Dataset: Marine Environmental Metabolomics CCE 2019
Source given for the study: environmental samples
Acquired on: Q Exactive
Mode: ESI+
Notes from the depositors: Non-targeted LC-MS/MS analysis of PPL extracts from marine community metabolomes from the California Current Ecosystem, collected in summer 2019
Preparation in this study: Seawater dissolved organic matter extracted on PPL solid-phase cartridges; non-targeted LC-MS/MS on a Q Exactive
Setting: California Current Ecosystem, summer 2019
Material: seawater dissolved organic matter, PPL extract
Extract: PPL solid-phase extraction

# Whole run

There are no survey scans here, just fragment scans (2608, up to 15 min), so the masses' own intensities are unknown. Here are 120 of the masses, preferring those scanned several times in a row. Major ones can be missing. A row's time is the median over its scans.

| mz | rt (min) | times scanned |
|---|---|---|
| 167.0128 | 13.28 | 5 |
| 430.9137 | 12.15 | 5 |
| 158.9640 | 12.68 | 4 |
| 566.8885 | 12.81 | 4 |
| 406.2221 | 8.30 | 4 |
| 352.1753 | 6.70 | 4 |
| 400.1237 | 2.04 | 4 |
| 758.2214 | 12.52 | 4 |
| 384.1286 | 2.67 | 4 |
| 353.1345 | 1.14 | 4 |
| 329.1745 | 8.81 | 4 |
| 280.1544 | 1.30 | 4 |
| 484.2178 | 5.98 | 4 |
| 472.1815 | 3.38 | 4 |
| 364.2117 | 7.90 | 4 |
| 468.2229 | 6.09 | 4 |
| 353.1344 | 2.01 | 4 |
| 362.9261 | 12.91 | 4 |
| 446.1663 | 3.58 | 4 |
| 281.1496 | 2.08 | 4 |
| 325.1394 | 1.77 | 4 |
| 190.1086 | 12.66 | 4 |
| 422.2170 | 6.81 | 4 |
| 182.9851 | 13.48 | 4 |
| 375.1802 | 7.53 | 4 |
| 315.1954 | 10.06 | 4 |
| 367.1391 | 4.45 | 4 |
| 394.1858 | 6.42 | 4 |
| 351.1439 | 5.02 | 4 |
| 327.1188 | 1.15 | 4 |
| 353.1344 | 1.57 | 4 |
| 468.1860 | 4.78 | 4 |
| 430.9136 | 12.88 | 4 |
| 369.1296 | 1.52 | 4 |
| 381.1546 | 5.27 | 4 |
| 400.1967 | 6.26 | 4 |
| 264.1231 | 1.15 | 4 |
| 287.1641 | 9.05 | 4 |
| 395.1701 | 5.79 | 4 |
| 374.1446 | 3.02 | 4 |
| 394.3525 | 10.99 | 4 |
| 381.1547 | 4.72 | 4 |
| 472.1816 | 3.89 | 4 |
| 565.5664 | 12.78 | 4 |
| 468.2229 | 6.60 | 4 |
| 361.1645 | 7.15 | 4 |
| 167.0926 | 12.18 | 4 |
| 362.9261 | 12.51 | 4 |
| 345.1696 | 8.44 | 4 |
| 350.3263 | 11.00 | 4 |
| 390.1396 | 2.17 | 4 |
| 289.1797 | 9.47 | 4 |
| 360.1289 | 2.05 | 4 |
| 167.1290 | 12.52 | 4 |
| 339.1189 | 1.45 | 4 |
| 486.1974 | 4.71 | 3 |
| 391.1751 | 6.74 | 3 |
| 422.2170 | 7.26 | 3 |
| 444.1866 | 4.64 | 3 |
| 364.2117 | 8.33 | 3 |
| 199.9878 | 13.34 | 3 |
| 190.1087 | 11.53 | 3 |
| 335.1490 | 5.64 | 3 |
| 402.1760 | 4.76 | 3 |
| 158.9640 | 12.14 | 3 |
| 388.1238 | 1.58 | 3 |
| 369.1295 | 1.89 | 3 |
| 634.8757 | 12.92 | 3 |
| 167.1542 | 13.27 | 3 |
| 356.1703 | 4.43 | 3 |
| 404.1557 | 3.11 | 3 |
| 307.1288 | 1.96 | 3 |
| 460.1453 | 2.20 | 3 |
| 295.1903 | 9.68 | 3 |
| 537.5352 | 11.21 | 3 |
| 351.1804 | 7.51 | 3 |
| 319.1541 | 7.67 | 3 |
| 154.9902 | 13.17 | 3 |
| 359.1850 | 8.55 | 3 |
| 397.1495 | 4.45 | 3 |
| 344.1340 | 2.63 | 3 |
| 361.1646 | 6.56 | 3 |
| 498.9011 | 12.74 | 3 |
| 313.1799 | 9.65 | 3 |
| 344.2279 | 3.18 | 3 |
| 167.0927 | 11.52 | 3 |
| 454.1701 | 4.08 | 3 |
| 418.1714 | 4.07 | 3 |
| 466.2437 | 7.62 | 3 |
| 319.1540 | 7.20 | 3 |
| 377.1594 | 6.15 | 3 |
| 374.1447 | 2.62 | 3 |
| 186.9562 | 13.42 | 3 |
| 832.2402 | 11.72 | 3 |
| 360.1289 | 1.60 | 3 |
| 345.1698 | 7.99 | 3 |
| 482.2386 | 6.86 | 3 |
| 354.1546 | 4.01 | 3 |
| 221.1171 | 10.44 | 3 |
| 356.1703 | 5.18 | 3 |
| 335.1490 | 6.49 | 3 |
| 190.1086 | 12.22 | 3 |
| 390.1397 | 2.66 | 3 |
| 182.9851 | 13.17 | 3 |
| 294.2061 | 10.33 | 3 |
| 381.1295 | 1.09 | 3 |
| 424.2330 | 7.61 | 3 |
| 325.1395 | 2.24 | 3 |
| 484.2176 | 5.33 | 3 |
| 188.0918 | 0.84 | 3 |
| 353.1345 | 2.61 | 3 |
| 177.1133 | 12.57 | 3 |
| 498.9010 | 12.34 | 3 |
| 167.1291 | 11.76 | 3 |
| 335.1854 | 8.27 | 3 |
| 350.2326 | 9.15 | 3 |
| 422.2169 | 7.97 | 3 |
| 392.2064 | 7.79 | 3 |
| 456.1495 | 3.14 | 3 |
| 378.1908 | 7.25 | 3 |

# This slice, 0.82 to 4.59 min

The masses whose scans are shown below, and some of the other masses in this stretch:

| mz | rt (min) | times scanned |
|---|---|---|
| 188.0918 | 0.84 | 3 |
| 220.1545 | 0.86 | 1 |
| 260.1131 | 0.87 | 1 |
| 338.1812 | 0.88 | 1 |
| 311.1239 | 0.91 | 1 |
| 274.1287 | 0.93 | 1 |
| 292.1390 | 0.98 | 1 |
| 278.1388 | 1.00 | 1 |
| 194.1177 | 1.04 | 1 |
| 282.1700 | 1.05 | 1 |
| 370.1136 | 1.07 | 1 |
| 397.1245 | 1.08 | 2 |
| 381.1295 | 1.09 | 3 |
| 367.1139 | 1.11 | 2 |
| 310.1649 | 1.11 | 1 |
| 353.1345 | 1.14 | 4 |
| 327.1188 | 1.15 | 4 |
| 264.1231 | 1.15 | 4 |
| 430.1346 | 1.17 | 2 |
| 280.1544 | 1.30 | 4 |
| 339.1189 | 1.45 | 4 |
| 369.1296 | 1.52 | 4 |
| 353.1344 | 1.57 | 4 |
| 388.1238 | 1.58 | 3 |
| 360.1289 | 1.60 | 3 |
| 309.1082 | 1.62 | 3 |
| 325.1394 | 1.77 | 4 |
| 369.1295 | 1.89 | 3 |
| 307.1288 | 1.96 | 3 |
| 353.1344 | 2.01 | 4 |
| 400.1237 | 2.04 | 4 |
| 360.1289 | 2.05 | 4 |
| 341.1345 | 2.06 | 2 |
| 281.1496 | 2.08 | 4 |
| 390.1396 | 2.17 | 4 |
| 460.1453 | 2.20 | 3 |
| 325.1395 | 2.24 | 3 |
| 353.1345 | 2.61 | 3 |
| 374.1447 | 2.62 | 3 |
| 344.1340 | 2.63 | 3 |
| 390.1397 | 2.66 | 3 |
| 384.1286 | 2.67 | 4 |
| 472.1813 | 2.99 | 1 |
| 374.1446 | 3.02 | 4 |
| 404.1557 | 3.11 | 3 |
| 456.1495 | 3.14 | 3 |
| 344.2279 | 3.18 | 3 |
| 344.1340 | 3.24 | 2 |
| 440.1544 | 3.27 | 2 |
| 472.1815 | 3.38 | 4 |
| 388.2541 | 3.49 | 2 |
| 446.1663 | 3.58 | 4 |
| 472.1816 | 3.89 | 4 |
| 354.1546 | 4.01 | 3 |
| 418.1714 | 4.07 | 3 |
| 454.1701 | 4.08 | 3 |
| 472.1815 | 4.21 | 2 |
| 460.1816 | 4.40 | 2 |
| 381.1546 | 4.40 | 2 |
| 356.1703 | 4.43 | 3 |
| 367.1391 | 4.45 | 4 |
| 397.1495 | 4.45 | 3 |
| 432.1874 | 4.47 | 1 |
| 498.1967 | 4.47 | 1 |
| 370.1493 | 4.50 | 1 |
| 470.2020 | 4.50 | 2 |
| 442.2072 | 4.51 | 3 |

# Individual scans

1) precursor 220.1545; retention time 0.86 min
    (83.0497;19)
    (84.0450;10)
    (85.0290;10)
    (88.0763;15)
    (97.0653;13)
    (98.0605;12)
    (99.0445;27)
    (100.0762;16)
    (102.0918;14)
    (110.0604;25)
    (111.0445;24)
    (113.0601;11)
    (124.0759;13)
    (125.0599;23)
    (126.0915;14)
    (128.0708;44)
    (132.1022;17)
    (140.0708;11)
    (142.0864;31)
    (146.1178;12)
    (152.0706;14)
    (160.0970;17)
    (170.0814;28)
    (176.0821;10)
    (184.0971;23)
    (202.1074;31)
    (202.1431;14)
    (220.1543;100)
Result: Likely formula C10H21NO4 ([M+H]+, ion C10H22NO4+). Estimated probability 0.78.
Peak assignments:
220.1543: C10H22NO4+ (precursor)
160.0970: C7H14NO3+ (C3H8O lost)
146.1178: C7H16NO2+ (C3H6O2 lost)
142.0864: C7H12NO2+
140.0708: C7H10NO2+
132.1022: C6H14NO2+ (C4H8O2 lost)
126.0915: C7H12NO+
125.0599: C7H9O2+
124.0759: C7H10NO+
113.0601: C6H9O2+
111.0445: C6H7O2+
110.0604: C6H8NO+
102.0918: C5H12NO+
100.0762: C5H10NO+
99.0445: C5H7O2+
98.0605: C5H8NO+
97.0653: C6H9O+
88.0763: C4H10NO+
85.0290: C4H5O2+
84.0450: C4H6NO+
83.0497: C5H7O+

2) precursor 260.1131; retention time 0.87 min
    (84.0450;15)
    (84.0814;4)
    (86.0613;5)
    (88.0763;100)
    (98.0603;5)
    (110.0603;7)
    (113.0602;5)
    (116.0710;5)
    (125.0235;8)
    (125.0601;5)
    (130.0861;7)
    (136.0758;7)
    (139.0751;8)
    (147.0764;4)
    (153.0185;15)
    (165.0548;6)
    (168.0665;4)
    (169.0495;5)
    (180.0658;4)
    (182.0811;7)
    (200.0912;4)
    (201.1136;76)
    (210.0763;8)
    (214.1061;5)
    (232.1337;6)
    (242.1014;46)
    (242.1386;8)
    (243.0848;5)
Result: Best ion formula, uncertain: C11H18NO6+. Estimated probability 0.75.
Peak assignments:
210.0763: C10H12NO4+
201.1136: C10H17O4+ (CHNO2 lost)
182.0811: C9H12NO3+ (C2H6O3 lost)
180.0658: C9H10NO3+
169.0495: C8H9O4+ (C3H9NO2 lost)
168.0665: C8H10NO3+ (C3H8O3 lost)
165.0548: C9H9O3+
139.0751: C8H11O2+
136.0758: C8H10NO+
130.0861: C6H12NO2+
125.0601: C7H9O2+
125.0235: C6H5O3+
116.0710: C5H10NO2+
113.0602: C6H9O2+
110.0603: C6H8NO+
98.0603: C5H8NO+
88.0763: C4H10NO+
86.0613: C4H8NO+
84.0814: C5H10N+
84.0450: C4H6NO+

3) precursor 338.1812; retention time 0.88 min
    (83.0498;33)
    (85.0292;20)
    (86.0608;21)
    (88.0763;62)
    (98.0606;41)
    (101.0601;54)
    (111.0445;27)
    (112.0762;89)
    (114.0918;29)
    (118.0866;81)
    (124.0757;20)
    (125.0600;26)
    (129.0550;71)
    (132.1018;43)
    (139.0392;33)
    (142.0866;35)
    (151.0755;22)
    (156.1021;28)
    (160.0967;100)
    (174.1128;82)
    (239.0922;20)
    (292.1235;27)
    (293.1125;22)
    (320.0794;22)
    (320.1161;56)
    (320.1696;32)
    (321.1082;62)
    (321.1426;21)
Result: Likely formula C14H27NO8 ([M+H]+, ion C14H28NO8+). Estimated probability 0.80.
Peak assignments:
239.0922: C12H15O5+
174.1128: C8H16NO3+
160.0967: C7H14NO3+
156.1021: C8H14NO2+
151.0755: C9H11O2+
142.0866: C7H12NO2+
139.0392: C7H7O3+
132.1018: C6H14NO2+
129.0550: C6H9O3+
125.0600: C7H9O2+
124.0757: C7H10NO+
118.0866: C5H12NO2+
114.0918: C6H12NO+
112.0762: C6H10NO+
111.0445: C6H7O2+
101.0601: C5H9O2+
98.0606: C5H8NO+
88.0763: C4H10NO+
86.0608: C4H8NO+
85.0292: C4H5O2+
83.0498: C5H7O+

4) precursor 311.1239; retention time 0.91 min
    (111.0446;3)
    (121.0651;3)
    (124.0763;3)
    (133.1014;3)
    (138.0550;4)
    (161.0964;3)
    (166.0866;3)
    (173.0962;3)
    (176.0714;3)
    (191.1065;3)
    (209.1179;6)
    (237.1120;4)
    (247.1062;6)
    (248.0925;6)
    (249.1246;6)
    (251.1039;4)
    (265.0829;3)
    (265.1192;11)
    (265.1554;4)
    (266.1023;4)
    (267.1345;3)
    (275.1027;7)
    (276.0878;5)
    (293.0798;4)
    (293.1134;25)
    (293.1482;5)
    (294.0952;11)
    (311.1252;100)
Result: Likely formula C14H18N2O6 ([M+H]+, ion C14H19N2O6+). Estimated probability 0.83.
Peak assignments:
311.1252: C14H19N2O6+ (precursor)
293.1134: C14H17N2O5+ (H2O lost)
276.0878: C14H14NO5+ (H2O + NH3 lost)
275.1027: C14H15N2O4+ (2 H2O lost)
267.1345: C13H19N2O4+ (CO2 lost)
266.1023: C13H16NO5+ (CH3NO lost)
265.1192: C13H17N2O4+ (CH2O2 lost)
265.0829: C12H13N2O5+ (C2H6O lost)
251.1039: C12H15N2O4+ (C2H4O2 lost)
249.1246: C13H17N2O3+ (CH2O3 lost)
248.0925: C13H14NO4+ (CH5NO2 lost)
237.1120: C13H17O4+ (CH2N2O2 lost)
209.1179: C12H17O3+
191.1065: C12H15O2+
176.0714: C10H10NO2+
166.0866: C9H12NO2+
161.0964: C11H13O+
138.0550: C7H8NO2+
133.1014: C10H13+
124.0763: C7H10NO+
121.0651: C8H9O+
111.0446: C6H7O2+

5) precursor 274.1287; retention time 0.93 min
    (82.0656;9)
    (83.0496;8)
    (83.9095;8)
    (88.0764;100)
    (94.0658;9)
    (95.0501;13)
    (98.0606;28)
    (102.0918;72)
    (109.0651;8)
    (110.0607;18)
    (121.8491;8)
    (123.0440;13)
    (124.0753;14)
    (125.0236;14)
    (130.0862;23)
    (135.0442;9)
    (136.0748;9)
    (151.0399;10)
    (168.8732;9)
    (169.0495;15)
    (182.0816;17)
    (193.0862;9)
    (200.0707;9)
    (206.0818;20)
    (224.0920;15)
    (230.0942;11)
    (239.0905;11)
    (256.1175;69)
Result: Likely formula C12H19NO6 ([M+H]+, ion C12H20NO6+). Estimated probability 0.82.
Peak assignments:
224.0920: C11H14NO4+
206.0818: C11H12NO3+
193.0862: C11H13O3+
182.0816: C9H12NO3+ (C3H8O3 lost)
169.0495: C8H9O4+
135.0442: C8H7O2+
130.0862: C6H12NO2+
125.0236: C6H5O3+
124.0753: C7H10NO+
123.0440: C7H7O2+
110.0607: C6H8NO+
109.0651: C7H9O+
102.0918: C5H12NO+
98.0606: C5H8NO+
95.0501: C6H7O+
94.0658: C6H8N+
88.0764: C4H10NO+
83.0496: C5H7O+
82.0656: C5H8N+

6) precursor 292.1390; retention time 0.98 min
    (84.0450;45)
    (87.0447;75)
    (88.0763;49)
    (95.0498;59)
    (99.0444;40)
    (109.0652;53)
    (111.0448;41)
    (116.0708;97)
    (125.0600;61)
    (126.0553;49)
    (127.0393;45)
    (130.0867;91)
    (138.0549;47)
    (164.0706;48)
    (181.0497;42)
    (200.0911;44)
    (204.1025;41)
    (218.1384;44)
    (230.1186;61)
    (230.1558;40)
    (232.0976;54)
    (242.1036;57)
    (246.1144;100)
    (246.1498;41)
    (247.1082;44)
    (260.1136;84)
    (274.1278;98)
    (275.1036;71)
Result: Best ion formula, uncertain: C12H22NO7+. Estimated probability 0.57.
Peak assignments:
260.1136: C11H18NO6+ (CH4O lost)
242.1036: C11H16NO5+
181.0497: C9H9O4+
164.0706: C9H10NO2+
138.0549: C7H8NO2+
130.0867: C6H12NO2+
127.0393: C6H7O3+
126.0553: C6H8NO2+
125.0600: C7H9O2+
116.0708: C5H10NO2+
111.0448: C6H7O2+
109.0652: C7H9O+
99.0444: C5H7O2+
95.0498: C6H7O+
88.0763: C4H10NO+
87.0447: C4H7O2+
84.0450: C4H6NO+

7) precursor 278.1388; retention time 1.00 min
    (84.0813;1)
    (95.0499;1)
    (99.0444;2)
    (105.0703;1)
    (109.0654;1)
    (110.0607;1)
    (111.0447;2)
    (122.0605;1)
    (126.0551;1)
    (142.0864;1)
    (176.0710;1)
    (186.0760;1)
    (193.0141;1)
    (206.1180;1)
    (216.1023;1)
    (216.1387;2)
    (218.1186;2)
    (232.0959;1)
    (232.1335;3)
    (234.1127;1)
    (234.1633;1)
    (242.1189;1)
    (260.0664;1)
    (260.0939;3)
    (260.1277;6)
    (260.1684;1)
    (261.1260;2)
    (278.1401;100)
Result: The ion is C15H20NO4+. Estimated probability 0.99.
Peak assignments:
278.1401: C15H20NO4+ (precursor)
242.1189: C15H16NO2+ (2 H2O lost)
234.1127: C13H16NO3+ (C2H4O lost)
232.1335: C14H18NO2+ (CH2O2 lost)
218.1186: C13H16NO2+ (C2H4O2 lost)
216.1387: C14H18NO+ (CH2O3 lost)
216.1023: C13H14NO2+ (C2H6O2 lost)
206.1180: C12H16NO2+ (C3H4O2 lost)
186.0760: C8H12NO4+ (C7H8 lost)
176.0710: C10H10NO2+
142.0864: C7H12NO2+
126.0551: C6H8NO2+
122.0605: C7H8NO+
111.0447: C6H7O2+
110.0607: C6H8NO+
109.0654: C7H9O+
105.0703: C8H9+
99.0444: C5H7O2+
95.0499: C6H7O+
84.0813: C5H10N+

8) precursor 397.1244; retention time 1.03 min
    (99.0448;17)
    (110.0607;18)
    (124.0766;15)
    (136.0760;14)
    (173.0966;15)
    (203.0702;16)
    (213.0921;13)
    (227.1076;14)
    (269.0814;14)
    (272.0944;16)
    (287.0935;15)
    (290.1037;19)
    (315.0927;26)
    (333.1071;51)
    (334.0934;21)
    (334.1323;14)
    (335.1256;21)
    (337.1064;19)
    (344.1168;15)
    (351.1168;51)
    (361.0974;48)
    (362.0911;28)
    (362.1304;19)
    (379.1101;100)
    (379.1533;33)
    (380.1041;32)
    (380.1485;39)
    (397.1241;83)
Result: Fragments with one fitting formula: 136.0760 C8H10NO+, 124.0766 C7H10NO+, 110.0607 C6H8NO+, 99.0448 C5H7O2+. No confident formula. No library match.

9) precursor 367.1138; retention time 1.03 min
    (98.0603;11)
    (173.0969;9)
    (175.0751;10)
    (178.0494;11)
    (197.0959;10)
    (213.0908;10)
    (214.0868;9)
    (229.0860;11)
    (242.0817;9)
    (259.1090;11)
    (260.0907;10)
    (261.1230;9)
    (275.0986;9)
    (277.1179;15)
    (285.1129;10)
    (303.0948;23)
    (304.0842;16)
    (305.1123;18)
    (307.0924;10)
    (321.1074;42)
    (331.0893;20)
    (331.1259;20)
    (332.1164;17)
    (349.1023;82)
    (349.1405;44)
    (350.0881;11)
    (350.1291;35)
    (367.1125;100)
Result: Mass differences fit NH3 to 350.0881. Fragments with one fitting formula: 98.0603 C5H8NO+. No confident formula. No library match.

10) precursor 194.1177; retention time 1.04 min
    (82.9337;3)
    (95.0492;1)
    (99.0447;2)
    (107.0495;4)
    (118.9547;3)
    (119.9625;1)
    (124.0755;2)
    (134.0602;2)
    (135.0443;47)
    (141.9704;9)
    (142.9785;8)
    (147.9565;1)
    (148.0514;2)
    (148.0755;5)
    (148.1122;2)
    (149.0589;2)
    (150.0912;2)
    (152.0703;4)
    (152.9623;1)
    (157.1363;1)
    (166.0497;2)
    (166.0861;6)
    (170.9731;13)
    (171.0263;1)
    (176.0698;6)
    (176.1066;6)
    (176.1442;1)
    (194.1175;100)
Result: Likely formula C11H15NO2 ([M+H]+, ion C11H16NO2+). This scan alone may not settle the call. Estimated probability 0.77.
Peak assignments:
194.1175: C11H16NO2+ (precursor)
176.1066: C11H14NO+ (H2O lost)
166.0861: C9H12NO2+ (C2H4 lost)
152.0703: C8H10NO2+ (C3H6 lost)
150.0912: C9H12NO+ (C2H4O lost)
148.0755: C9H10NO+ (C2H6O lost)
135.0443: C8H7O2+ (C3H9N lost)
134.0602: C8H8NO+ (C3H8O lost)
124.0755: C7H10NO+ (C4H6O lost)
107.0495: C7H7O+ (C4H9NO lost)

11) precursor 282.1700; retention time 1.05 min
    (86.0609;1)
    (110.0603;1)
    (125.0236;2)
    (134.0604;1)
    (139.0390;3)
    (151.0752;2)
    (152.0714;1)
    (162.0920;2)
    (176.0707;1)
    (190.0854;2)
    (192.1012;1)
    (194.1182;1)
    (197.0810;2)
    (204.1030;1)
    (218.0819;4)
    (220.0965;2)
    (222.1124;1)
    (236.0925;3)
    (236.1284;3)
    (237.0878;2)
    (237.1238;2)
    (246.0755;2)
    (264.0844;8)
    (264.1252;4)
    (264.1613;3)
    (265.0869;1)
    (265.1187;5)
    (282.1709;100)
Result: Likely formula C15H23NO4 ([M+H]+, ion C15H24NO4+).

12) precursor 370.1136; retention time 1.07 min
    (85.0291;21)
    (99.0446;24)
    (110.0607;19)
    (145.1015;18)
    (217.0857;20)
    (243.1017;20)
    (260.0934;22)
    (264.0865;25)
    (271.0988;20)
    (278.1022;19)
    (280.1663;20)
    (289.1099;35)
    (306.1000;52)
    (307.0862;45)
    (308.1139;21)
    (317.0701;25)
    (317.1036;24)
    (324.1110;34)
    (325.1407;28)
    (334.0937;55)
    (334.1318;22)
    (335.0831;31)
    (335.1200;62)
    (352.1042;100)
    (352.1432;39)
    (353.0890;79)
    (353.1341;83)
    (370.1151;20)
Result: Best ion formula, uncertain: C16H20NO9+.

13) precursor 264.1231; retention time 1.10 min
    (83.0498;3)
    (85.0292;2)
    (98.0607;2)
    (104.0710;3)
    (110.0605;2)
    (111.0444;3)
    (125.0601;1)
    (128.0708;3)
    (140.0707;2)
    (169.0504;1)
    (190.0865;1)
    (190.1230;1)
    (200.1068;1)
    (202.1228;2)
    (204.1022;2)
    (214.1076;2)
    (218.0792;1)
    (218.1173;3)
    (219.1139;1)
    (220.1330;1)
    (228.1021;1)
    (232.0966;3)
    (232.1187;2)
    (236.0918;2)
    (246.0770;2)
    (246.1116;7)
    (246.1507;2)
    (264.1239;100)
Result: The ion is C14H18NO4+. Estimated probability 1.00.
Peak assignments:
264.1239: C14H18NO4+ (precursor)
236.0918: C12H14NO4+ (C2H4 lost)
232.0966: C13H14NO3+ (CH4O lost)
228.1021: C14H14NO2+ (2 H2O lost)
220.1330: C13H18NO2+ (CO2 lost)
218.1173: C13H16NO2+ (CH2O2 lost)
214.1076: C10H16NO4+ (C4H2 lost)
204.1022: C12H14NO2+ (C2H4O2 lost)
202.1228: C13H16NO+ (CH2O3 lost)
200.1068: C13H14NO+ (CH2O2 + H2O lost)
190.1230: C12H16NO+ (C2H2O3 lost)
190.0865: C11H12NO2+ (C3H6O2 lost)
169.0504: C8H9O4+ (C6H9N lost)
140.0707: C7H10NO2+
128.0708: C6H10NO2+
125.0601: C7H9O2+
111.0444: C6H7O2+
110.0605: C6H8NO+
104.0710: C4H10NO2+
98.0607: C5H8NO+
85.0292: C4H5O2+
83.0498: C5H7O+

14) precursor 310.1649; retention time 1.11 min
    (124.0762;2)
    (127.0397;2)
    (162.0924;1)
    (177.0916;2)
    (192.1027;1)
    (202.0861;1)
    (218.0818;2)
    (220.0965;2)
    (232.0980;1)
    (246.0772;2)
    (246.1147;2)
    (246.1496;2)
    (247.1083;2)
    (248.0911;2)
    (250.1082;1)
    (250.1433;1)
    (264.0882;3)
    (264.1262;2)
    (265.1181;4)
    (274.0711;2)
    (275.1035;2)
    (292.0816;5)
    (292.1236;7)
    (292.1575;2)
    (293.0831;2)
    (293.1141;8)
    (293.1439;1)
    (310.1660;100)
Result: Best ion formula, uncertain: C16H24NO5+.

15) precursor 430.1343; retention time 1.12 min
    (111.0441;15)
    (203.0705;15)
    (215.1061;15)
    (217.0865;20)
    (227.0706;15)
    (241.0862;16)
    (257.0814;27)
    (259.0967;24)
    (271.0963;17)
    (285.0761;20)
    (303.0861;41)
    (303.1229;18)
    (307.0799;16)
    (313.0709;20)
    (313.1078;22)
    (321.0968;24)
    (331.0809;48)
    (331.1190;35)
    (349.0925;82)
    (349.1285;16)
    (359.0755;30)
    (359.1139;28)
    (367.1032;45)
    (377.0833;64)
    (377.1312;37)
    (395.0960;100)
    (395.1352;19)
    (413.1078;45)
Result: Likely formula C18H20O11 ([M+NH4]+, ion C18H24NO11+).

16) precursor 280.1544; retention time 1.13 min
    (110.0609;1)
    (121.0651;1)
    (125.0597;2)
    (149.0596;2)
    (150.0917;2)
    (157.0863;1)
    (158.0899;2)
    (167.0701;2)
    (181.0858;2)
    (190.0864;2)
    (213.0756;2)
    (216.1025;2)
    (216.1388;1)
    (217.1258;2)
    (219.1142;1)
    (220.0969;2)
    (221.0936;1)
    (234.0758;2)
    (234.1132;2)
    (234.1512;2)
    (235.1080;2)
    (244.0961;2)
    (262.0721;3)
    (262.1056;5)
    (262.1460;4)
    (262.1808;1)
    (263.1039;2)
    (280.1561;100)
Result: Best ion formula, uncertain: C15H22NO4+.

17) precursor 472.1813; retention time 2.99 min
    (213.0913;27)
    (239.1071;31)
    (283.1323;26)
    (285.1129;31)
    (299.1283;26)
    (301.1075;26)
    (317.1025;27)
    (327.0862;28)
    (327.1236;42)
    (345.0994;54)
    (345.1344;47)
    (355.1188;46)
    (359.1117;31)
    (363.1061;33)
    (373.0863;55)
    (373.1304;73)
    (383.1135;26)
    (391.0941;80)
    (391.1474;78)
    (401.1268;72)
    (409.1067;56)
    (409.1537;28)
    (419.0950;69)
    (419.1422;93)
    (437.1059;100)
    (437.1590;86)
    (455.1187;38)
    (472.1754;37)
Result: The ion is C21H30NO11+.

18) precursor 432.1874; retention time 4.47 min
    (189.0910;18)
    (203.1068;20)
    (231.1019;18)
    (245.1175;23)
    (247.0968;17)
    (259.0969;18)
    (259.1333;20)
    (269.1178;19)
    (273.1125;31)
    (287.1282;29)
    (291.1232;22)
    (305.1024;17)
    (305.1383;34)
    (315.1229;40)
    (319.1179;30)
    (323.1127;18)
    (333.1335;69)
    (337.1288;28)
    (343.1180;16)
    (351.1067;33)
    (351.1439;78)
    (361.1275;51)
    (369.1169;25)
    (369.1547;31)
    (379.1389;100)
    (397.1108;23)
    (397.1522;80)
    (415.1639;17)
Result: Likely formula C19H26O10 ([M+NH4]+, ion C19H30NO10+). This scan alone may not settle the call. Estimated probability 0.88.
Peak assignments:
379.1389: C19H23O8+ (2 H2O + NH3 lost)
369.1547: C18H25O8+ (CH5NO2 lost)
351.1439: C18H23O7+
343.1180: C19H19O6+
337.1288: C17H21O7+
333.1335: C18H21O6+
323.1127: C16H19O7+
319.1179: C17H19O6+
315.1229: C18H19O5+
305.1383: C17H21O5+
305.1024: C16H17O6+
291.1232: C16H19O5+
287.1282: C17H19O4+
273.1125: C16H17O4+
269.1178: C17H17O3+
259.1333: C16H19O3+
231.1019: C14H15O3+
203.1068: C13H15O2+
189.0910: C12H13O2+

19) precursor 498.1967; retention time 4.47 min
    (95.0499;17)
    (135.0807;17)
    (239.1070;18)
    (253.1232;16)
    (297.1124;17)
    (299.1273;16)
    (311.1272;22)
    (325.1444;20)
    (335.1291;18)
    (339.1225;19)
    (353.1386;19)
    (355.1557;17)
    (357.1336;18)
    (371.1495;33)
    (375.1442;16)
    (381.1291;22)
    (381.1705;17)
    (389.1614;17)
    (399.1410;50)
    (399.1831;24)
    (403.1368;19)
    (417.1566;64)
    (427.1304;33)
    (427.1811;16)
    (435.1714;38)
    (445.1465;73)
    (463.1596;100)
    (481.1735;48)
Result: The ion is C23H32NO11+. Estimated probability 0.98.
Peak assignments:
481.1735: C23H29O11+ (NH3 lost)
417.1566: C22H25O8+
389.1614: C21H25O7+
381.1291: C14H23NO11+•
375.1442: C20H23O7+
371.1495: C21H23O6+
357.1336: C20H21O6+
355.1557: C21H23O5+
353.1386: C21H21O5+
335.1291: C21H19O4+
325.1444: C20H21O4+
253.1232: C17H17O2+
239.1070: C16H15O2+
135.0807: C9H11O+
95.0499: C6H7O+

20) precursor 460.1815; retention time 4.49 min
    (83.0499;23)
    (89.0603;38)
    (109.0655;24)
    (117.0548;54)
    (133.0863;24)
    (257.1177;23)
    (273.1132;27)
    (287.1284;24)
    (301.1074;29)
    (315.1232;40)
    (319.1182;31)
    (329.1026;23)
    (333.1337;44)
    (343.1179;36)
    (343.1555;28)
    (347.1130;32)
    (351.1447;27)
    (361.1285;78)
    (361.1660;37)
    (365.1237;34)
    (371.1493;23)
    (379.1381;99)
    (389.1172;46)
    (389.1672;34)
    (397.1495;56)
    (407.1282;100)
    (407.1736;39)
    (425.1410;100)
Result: Likely formula C20H26O11 ([M+NH4]+, ion C20H30NO11+). Estimated probability 0.93.
Peak assignments:
397.1495: C19H25O9+ (CH5NO2 lost)
365.1237: C18H21O8+
361.1285: C19H21O7+
351.1447: C18H23O7+
347.1130: C18H19O7+
343.1179: C19H19O6+
333.1337: C18H21O6+
329.1026: C18H17O6+
319.1182: C17H19O6+
315.1232: C18H19O5+
301.1074: C17H17O5+
287.1284: C17H19O4+
133.0863: C6H13O3+
117.0548: C5H9O3+
109.0655: C7H9O+
89.0603: C4H9O2+
83.0499: C5H7O+

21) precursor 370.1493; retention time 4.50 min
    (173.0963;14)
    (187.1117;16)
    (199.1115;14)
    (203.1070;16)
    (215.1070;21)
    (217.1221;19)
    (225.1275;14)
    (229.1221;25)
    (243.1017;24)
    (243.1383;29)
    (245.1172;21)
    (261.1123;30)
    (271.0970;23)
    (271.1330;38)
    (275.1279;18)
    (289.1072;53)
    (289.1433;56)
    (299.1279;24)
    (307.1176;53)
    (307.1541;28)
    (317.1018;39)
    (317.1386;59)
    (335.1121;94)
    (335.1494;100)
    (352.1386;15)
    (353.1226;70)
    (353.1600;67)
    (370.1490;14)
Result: Likely formula C17H20O8 ([M+NH4]+, ion C17H24NO8+).

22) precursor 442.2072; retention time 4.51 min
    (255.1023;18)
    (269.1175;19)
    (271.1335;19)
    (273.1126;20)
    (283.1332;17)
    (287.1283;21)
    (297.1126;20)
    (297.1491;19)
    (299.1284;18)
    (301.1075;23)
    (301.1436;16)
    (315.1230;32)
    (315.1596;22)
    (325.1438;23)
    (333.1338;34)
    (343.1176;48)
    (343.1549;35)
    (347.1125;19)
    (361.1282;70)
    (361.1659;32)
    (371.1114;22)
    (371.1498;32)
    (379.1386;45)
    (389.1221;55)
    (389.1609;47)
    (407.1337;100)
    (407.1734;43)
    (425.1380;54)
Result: Likely formula C21H28O9 ([M+NH4]+, ion C21H32NO9+). Estimated probability 0.91.
Peak assignments:
389.1609: C21H25O7+ (2 H2O + NH3 lost)
379.1386: C19H23O8+
371.1498: C21H23O6+
361.1659: C20H25O6+
361.1282: C19H21O7+
347.1125: C18H19O7+
343.1549: C20H23O5+
343.1176: C19H19O6+
333.1338: C18H21O6+
325.1438: C20H21O4+
315.1596: C19H23O4+
315.1230: C18H19O5+
301.1436: C18H21O4+
299.1284: C18H19O4+
297.1491: C19H21O3+
297.1126: C18H17O4+
283.1332: C18H19O3+

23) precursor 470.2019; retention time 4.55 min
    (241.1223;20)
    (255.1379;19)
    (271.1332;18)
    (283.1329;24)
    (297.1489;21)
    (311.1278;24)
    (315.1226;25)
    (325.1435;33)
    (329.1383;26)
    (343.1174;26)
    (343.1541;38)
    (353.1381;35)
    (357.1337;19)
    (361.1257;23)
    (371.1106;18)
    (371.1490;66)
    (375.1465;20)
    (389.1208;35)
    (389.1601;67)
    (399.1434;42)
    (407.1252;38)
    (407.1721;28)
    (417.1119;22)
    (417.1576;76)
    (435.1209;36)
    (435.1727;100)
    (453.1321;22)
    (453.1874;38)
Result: Likely formula C22H28O10 ([M+NH4]+, ion C22H32NO10+).

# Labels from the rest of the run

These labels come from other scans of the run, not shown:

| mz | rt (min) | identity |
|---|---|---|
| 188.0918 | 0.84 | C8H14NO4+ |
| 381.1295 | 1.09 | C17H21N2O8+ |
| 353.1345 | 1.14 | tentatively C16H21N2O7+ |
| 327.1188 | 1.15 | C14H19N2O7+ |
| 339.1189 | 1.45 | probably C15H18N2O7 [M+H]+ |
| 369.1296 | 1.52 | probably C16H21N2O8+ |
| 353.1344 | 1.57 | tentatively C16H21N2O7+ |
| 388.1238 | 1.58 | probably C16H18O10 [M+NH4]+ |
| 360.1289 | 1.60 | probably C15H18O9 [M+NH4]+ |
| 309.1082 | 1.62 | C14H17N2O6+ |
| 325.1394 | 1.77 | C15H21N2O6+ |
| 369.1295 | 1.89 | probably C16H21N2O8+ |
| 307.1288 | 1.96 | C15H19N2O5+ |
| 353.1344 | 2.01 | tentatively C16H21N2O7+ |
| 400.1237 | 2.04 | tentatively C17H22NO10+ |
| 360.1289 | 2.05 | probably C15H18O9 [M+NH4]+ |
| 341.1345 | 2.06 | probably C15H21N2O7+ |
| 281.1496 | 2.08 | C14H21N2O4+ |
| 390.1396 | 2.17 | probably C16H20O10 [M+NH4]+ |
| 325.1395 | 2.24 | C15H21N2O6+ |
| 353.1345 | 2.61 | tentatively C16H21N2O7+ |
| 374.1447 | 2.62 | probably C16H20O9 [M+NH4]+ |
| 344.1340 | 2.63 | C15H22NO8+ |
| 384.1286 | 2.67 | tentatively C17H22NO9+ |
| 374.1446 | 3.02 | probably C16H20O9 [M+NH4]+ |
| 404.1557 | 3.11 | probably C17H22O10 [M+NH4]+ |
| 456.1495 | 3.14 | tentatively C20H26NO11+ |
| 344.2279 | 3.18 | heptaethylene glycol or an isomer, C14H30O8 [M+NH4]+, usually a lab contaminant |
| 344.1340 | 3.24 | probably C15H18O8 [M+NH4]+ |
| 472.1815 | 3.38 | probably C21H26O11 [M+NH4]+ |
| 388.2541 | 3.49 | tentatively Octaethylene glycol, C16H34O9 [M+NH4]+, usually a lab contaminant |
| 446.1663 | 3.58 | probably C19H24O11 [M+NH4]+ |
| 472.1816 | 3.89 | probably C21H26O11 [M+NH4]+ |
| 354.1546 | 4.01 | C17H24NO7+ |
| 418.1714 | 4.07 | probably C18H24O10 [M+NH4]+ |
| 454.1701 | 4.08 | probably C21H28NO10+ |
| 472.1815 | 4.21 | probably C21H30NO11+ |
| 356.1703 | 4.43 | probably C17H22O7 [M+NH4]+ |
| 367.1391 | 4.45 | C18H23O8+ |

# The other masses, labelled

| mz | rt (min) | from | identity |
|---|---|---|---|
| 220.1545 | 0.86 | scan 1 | probably C10H21NO4 [M+H]+ |
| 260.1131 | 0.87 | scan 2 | tentatively C11H18NO6+ |
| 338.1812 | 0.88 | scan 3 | probably C14H27NO8 [M+H]+ |
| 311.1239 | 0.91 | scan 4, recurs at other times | probably C14H18N2O6 [M+H]+ (perhaps background, or a peak's tail) |
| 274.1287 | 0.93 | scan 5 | probably C12H19NO6 [M+H]+ |
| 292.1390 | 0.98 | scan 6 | tentatively C12H22NO7+ |
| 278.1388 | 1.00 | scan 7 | C15H20NO4+ |
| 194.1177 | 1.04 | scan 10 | probably C11H15NO2 [M+H]+ |
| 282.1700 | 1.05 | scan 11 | probably C15H23NO4 [M+H]+ |
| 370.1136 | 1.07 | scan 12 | tentatively C16H20NO9+ |
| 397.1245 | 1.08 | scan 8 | unknown |
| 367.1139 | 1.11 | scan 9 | unknown |
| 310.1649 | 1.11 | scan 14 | tentatively C16H24NO5+ |
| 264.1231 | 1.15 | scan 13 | C14H18NO4+ |
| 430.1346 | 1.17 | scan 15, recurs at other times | probably C18H20O11 [M+NH4]+ (perhaps background, or a peak's tail) |
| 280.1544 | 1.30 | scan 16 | tentatively C15H22NO4+ |
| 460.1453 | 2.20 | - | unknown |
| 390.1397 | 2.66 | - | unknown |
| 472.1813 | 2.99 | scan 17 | probably C21H30NO11+ |
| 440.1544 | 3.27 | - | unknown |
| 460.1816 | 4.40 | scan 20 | probably C20H26O11 [M+NH4]+ |
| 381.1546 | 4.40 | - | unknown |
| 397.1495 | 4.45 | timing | probably [M+H-H2O]+ of the molecule that gives 432.1874 (C19H26O10) |
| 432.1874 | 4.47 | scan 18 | probably C19H26O10 [M+NH4]+ |
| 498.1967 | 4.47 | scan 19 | C23H32NO11+ |
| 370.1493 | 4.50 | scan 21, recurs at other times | probably C17H20O8 [M+NH4]+ (perhaps background, or a peak's tail) |
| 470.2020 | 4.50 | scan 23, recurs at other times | probably C22H28O10 [M+NH4]+ (perhaps background, or a peak's tail) |
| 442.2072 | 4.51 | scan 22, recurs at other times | probably C21H28O9 [M+NH4]+ (perhaps background, or a peak's tail) |

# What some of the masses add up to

- At 4.47 min, 2 masses probably come from one molecule, C19H26O10: 432.1874 [M+NH4]+ and 397.1495 [M+H-H2O]+.